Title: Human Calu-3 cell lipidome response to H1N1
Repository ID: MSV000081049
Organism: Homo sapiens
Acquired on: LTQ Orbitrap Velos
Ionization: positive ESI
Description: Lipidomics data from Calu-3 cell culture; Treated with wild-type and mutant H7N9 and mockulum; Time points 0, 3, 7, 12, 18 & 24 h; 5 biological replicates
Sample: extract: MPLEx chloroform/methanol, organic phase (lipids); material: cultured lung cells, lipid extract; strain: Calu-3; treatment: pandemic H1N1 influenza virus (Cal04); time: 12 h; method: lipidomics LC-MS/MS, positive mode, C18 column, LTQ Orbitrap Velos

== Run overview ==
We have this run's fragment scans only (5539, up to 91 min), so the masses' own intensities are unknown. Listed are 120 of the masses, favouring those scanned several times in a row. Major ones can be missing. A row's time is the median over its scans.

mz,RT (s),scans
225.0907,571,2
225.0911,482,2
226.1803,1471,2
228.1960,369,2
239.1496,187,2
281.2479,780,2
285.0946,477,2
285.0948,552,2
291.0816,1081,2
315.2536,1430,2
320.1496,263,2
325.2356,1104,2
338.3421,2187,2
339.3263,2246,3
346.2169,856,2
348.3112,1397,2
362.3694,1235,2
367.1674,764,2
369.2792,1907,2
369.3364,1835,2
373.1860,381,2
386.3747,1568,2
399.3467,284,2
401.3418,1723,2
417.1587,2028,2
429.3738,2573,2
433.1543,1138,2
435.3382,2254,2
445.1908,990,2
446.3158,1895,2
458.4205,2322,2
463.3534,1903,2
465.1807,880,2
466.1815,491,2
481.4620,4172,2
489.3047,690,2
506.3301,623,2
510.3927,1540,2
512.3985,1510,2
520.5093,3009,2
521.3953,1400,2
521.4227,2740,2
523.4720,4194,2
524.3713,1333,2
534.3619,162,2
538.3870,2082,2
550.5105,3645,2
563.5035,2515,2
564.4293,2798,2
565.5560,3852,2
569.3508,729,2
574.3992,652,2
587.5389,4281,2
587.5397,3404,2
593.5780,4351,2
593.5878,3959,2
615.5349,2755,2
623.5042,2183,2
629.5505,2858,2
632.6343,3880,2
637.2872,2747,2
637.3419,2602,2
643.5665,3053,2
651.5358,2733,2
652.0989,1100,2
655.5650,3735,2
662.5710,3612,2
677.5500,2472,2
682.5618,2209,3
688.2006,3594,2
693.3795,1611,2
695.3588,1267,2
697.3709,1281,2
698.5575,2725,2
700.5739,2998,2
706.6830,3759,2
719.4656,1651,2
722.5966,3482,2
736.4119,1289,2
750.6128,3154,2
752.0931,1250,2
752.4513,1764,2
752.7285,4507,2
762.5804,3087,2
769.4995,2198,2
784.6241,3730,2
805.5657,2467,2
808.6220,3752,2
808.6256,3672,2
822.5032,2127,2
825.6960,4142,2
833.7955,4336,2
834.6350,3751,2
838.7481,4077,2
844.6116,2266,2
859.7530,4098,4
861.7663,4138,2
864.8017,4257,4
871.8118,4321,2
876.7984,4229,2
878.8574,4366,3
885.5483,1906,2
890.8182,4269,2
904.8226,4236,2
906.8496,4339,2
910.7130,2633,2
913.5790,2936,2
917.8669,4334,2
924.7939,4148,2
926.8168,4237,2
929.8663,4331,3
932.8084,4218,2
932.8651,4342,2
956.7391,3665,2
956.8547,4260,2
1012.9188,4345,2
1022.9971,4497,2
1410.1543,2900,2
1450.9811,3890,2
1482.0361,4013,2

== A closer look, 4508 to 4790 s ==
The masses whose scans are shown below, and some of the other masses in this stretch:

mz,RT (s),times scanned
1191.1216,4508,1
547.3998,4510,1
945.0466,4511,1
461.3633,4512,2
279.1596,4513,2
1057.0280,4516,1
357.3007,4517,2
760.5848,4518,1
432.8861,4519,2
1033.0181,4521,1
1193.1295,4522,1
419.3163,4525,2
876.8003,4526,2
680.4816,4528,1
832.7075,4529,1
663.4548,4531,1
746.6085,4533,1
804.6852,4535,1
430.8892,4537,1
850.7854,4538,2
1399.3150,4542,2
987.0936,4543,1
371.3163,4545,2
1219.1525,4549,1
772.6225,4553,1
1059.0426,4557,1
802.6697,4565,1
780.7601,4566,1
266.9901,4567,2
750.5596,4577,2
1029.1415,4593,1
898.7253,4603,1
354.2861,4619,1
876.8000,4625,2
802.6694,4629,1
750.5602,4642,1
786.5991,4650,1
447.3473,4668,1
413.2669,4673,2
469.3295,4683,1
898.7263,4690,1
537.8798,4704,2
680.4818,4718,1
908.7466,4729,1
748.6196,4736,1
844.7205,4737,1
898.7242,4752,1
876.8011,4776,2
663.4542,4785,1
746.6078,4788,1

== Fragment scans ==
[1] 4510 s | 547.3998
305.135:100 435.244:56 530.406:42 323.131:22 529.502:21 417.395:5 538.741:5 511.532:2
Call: The ion is C33H55O6+. A better scan would help confirm this. Some main peaks are unassigned, so the spectrum may be mixed.

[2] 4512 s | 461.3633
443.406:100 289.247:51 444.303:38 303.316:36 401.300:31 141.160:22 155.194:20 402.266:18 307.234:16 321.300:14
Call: Ion formula probably C29H49O4+. A better scan would help confirm this. Some main peaks are unassigned, so the spectrum may be mixed.

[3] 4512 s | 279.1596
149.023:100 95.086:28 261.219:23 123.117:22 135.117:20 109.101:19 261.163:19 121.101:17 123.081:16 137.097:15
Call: Likely formula C16H22O4 ([M+H]+, ion C16H23O4+). (p = 0.91). Likely class: Benzene and substituted derivatives.
Peak formulas, by exact mass: 95.086 = C7H11+ | 109.101 = C8H13+ | 121.101 = C9H13+ | 123.081 = C8H11O+ | 123.117 = C9H15+ | 135.117 = C10H15+ | 149.023 = C8H5O3+

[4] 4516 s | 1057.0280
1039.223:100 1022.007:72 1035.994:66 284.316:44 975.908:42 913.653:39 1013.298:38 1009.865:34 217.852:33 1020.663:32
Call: Ion formula probably C69H134NO5+. A better scan would help confirm this.

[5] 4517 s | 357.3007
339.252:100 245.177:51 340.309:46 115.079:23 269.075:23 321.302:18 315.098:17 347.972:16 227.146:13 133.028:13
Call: The ion is C21H41O4+. A better scan would help confirm this. Some main peaks are unassigned, so the spectrum may be mixed.

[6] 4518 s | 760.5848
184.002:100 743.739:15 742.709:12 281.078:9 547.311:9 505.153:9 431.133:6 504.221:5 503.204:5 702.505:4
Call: Ion formula probably C42H83NO8P+.

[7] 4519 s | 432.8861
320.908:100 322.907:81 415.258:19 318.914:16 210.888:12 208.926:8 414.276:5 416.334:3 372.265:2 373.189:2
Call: Likely inorganic or metal-containing ion. A better scan would help confirm this. (p = 0.78)

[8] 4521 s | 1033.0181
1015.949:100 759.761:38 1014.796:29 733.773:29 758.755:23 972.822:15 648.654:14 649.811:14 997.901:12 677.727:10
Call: Ion formula probably C67H132NO5+. The selected precursor is its M+2 isotope peak.

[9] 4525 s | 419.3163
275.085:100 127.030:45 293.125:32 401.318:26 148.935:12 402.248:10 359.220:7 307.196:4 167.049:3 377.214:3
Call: Ion formula probably C26H43O4+. A better scan would help confirm this. Some main peaks are unassigned, so the spectrum may be mixed.

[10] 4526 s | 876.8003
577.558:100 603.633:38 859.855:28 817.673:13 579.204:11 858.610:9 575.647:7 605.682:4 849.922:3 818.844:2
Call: The ion is C55H106NO6+. A better scan would help confirm this. (p = 0.90).
Peak formulas, by exact mass: 575.647 = C41H83+ | 577.558 = C38H73O3+

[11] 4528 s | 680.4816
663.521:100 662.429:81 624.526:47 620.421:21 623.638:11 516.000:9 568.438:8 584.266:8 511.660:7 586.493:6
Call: Ion formula probably C42H67NO4P+. Another ion of the same compound would help confirm this. Some main peaks are unassigned, so the spectrum may be mixed.

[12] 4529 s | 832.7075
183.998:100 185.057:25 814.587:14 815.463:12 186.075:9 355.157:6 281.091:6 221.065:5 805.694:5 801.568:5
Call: Ion formula probably C48H97NO7P+. The selected precursor is its M+2 isotope peak.

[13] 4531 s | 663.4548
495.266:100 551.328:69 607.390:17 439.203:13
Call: Likely Tris(2,4-di-tert-butylphenyl)phosphate, CC(C)(C)c1ccc(OP(=O)(Oc2ccc(C(C)(C)C)cc2C(C)(C)C)Oc2ccc(C(C)(C)C)cc2C(C)(C)C)c(C(C)(C)C)c1 (C42H63O4P, [M+H]+). (p = 0.80).
Peak formulas, by exact mass: 439.203 = C26H32O4P+ | 495.266 = C30H40O4P+ | 551.328 = C34H48O4P+ | 607.390 = C38H56O4P+
Possible structures for C42H63O4P [M+H]+ (probability): Tris(2,4-di-tert-butylphenyl)phosphate, CC(C)(C)c1ccc(OP(=O)(Oc2ccc(C(C)(C)C)cc2C(C)(C)C)Oc2ccc(C(C)(C)C)cc2C(C)(C)C)c(C(C)(C)C)c1, p=80% | tris(3,5-ditert-butylphenyl) phosphate, CC(C)(C)c1cc(OP(=O)(Oc2cc(C(C)(C)C)cc(C(C)(C)C)c2)Oc2cc(C(C)(C)C)cc(C(C)(C)C)c2)cc(C(C)(C)C)c1, p=4% | not listed, p=16%

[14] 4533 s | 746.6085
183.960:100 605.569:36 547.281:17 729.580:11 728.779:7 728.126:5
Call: Ion formula probably C42H85NO7P+. A better scan would help confirm this. Some main peaks are unassigned, so the spectrum may be mixed.

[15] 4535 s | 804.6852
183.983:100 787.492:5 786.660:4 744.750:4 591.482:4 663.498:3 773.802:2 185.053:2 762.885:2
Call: Ion formula probably C46H95NO7P+. A better scan would help confirm this.

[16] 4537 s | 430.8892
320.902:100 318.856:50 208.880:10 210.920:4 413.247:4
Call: Likely inorganic or metal-containing ion. (p = 0.65)

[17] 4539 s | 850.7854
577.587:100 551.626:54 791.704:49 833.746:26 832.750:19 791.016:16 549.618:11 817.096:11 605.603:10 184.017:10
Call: Ion formula probably C53H104NO6+.

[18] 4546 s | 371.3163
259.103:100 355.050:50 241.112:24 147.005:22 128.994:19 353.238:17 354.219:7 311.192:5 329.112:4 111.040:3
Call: The ion is C22H43O4+. A better scan would help confirm this. Some main peaks are unassigned, so the spectrum may be mixed.

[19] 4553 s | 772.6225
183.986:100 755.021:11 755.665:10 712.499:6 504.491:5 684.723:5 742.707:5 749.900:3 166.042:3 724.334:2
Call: Ion formula probably C44H87NO7P+.

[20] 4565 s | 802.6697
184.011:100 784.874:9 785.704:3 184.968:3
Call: Ion formula probably C46H93NO7P+. A better scan would help confirm this. Some main peaks are unassigned, so the spectrum may be mixed.

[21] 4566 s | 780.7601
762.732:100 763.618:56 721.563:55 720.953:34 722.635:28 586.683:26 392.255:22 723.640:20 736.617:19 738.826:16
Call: Ion formula probably C53H98NO2+.

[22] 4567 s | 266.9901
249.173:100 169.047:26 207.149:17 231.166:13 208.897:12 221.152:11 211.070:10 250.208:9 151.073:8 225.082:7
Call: Likely inorganic or metal-containing ion. A better scan would help confirm this. (p = 0.78)

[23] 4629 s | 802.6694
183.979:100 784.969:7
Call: Ion formula probably C46H93NO7P+.

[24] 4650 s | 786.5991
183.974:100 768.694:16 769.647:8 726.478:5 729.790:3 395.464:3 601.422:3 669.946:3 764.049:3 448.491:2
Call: Ion formula probably C44H85NO8P+. A better scan would help confirm this. Some main peaks are unassigned, so the spectrum may be mixed.

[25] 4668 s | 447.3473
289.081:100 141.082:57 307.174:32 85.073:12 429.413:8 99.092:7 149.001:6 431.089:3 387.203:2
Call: Ion formula probably C28H47O4+. Another ion of the same compound would help confirm this. Some main peaks are unassigned, so the spectrum may be mixed.

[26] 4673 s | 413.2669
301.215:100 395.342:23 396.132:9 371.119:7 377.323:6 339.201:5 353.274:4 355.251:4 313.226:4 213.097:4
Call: Ion formula probably C24H38NaO4+. (p = 0.70).
Peak formulas, by exact mass: 301.215 = C18H30NaO2+

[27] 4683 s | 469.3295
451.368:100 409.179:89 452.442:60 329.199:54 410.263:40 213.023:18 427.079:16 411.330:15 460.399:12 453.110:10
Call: Ion formula probably C28H46NaO4+. Another ion of the same compound would help confirm this.

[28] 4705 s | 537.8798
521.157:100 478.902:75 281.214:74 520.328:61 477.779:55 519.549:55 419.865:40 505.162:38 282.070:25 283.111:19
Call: Likely inorganic or metal-containing ion. A better scan would help confirm this. (p = 0.78)

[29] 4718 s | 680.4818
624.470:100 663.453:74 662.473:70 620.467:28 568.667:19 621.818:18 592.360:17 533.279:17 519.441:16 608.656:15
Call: Ion formula probably C42H67NO4P+. Another ion of the same compound would help confirm this.

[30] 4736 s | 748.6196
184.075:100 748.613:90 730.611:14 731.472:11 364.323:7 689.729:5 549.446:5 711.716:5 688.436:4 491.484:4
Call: Level 3: PC O-34:0 | C42H86NO7P | [M+H]+.
Peak formulas, by exact mass: 364.323 = C23H42NO2+ | 491.484 = C33H63O2+ | 730.611 = C42H85NO6P+

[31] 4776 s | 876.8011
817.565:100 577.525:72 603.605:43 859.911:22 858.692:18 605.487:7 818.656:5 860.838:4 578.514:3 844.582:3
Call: Ion formula probably C55H106NO6+.

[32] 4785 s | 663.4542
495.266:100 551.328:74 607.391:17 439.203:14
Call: Likely Tris(2,4-di-tert-butylphenyl)phosphate, CC(C)(C)c1ccc(OP(=O)(Oc2ccc(C(C)(C)C)cc2C(C)(C)C)Oc2ccc(C(C)(C)C)cc2C(C)(C)C)c(C(C)(C)C)c1 (C42H63O4P, [M+H]+). (p = 0.80).
Peak formulas, by exact mass: 439.203 = C26H32O4P+ | 495.266 = C30H40O4P+ | 551.328 = C34H48O4P+ | 607.391 = C38H56O4P+
Possible structures for C42H63O4P [M+H]+ (probability): Tris(2,4-di-tert-butylphenyl)phosphate, CC(C)(C)c1ccc(OP(=O)(Oc2ccc(C(C)(C)C)cc2C(C)(C)C)Oc2ccc(C(C)(C)C)cc2C(C)(C)C)c(C(C)(C)C)c1, p=80% | tris(3,5-ditert-butylphenyl) phosphate, CC(C)(C)c1cc(OP(=O)(Oc2cc(C(C)(C)C)cc(C(C)(C)C)c2)Oc2cc(C(C)(C)C)cc(C(C)(C)C)c2)cc(C(C)(C)C)c1, p=4% | not listed, p=16%

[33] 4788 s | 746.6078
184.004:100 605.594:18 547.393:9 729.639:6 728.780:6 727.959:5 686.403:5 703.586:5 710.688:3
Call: Ion formula probably C42H85NO7P+. A better scan would help confirm this.

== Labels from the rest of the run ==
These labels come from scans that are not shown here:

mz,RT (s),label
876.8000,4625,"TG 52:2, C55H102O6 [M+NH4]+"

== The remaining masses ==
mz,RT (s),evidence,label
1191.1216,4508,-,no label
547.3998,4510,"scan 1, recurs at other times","probably C33H55O6+ (the spectrum may be mixed) (perhaps background, or a peak's tail)"
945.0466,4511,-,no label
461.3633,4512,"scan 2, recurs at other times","tentatively C29H49O4+ (the spectrum may be mixed) (perhaps background, or a peak's tail)"
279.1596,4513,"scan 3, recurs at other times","probably C16H22O4 [M+H]+ (perhaps background, or a peak's tail)"
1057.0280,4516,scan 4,tentatively C69H134NO5+
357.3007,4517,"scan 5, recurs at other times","probably C21H41O4+ (the spectrum may be mixed) (perhaps background, or a peak's tail)"
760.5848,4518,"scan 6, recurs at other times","tentatively C42H83NO8P+ (perhaps background, or a peak's tail)"
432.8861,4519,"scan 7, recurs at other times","probably an inorganic or metal-containing ion (perhaps background, or a peak's tail)"
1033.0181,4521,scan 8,perhaps an isotope peak of C67H132NO5+
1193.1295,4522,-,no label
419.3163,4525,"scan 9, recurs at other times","tentatively C26H43O4+ (the spectrum may be mixed) (perhaps background, or a peak's tail)"
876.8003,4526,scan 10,probably C55H106NO6+
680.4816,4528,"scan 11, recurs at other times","tentatively C42H67NO4P+ (the spectrum may be mixed) (perhaps background, or a peak's tail)"
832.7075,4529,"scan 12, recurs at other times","perhaps an isotope peak of C48H97NO7P+ (perhaps background, or a peak's tail)"
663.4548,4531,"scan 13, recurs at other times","likely Tris(2,4-di-tert-butylphenyl)phosphate, C42H63O4P [M+H]+, usually a lab contaminant (perhaps background, or a peak's tail)"
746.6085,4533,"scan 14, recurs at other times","tentatively C42H85NO7P+ (the spectrum may be mixed) (perhaps background, or a peak's tail)"
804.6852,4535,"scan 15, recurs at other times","tentatively C46H95NO7P+ (perhaps background, or a peak's tail)"
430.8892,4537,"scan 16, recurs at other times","probably an inorganic or metal-containing ion (perhaps background, or a peak's tail)"
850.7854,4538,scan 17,tentatively C53H104NO6+
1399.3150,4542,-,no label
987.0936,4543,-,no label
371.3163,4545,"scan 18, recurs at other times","probably C22H43O4+ (the spectrum may be mixed) (perhaps background, or a peak's tail)"
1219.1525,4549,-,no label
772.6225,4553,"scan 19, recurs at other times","tentatively C44H87NO7P+ (perhaps background, or a peak's tail)"
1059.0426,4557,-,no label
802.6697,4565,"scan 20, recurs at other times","tentatively C46H93NO7P+ (the spectrum may be mixed) (perhaps background, or a peak's tail)"
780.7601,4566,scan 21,tentatively C53H98NO2+
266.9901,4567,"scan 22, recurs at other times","probably an inorganic or metal-containing ion (perhaps background, or a peak's tail)"
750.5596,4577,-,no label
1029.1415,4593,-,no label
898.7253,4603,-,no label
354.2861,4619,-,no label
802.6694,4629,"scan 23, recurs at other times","tentatively C46H93NO7P+ (perhaps background, or a peak's tail)"
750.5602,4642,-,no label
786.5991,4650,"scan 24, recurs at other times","tentatively C44H85NO8P+ (the spectrum may be mixed) (perhaps background, or a peak's tail)"
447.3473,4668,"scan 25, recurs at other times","tentatively C28H47O4+ (the spectrum may be mixed) (perhaps background, or a peak's tail)"
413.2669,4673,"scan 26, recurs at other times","tentatively C24H38NaO4+ (perhaps background, or a peak's tail)"
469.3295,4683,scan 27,tentatively C28H46NaO4+
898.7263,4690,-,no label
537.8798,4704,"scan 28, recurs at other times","probably an inorganic or metal-containing ion (perhaps background, or a peak's tail)"
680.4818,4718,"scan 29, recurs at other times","tentatively C42H67NO4P+ (perhaps background, or a peak's tail)"
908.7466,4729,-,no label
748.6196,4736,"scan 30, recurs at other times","PC O-34:0, C42H86NO7P [M+H]+ (perhaps background, or a peak's tail)"
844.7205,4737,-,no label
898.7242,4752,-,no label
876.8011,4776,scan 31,tentatively C55H106NO6+
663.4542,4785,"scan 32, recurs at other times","likely Tris(2,4-di-tert-butylphenyl)phosphate, C42H63O4P [M+H]+, usually a lab contaminant (perhaps background, or a peak's tail)"
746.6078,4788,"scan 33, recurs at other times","tentatively C42H85NO7P+ (perhaps background, or a peak's tail)"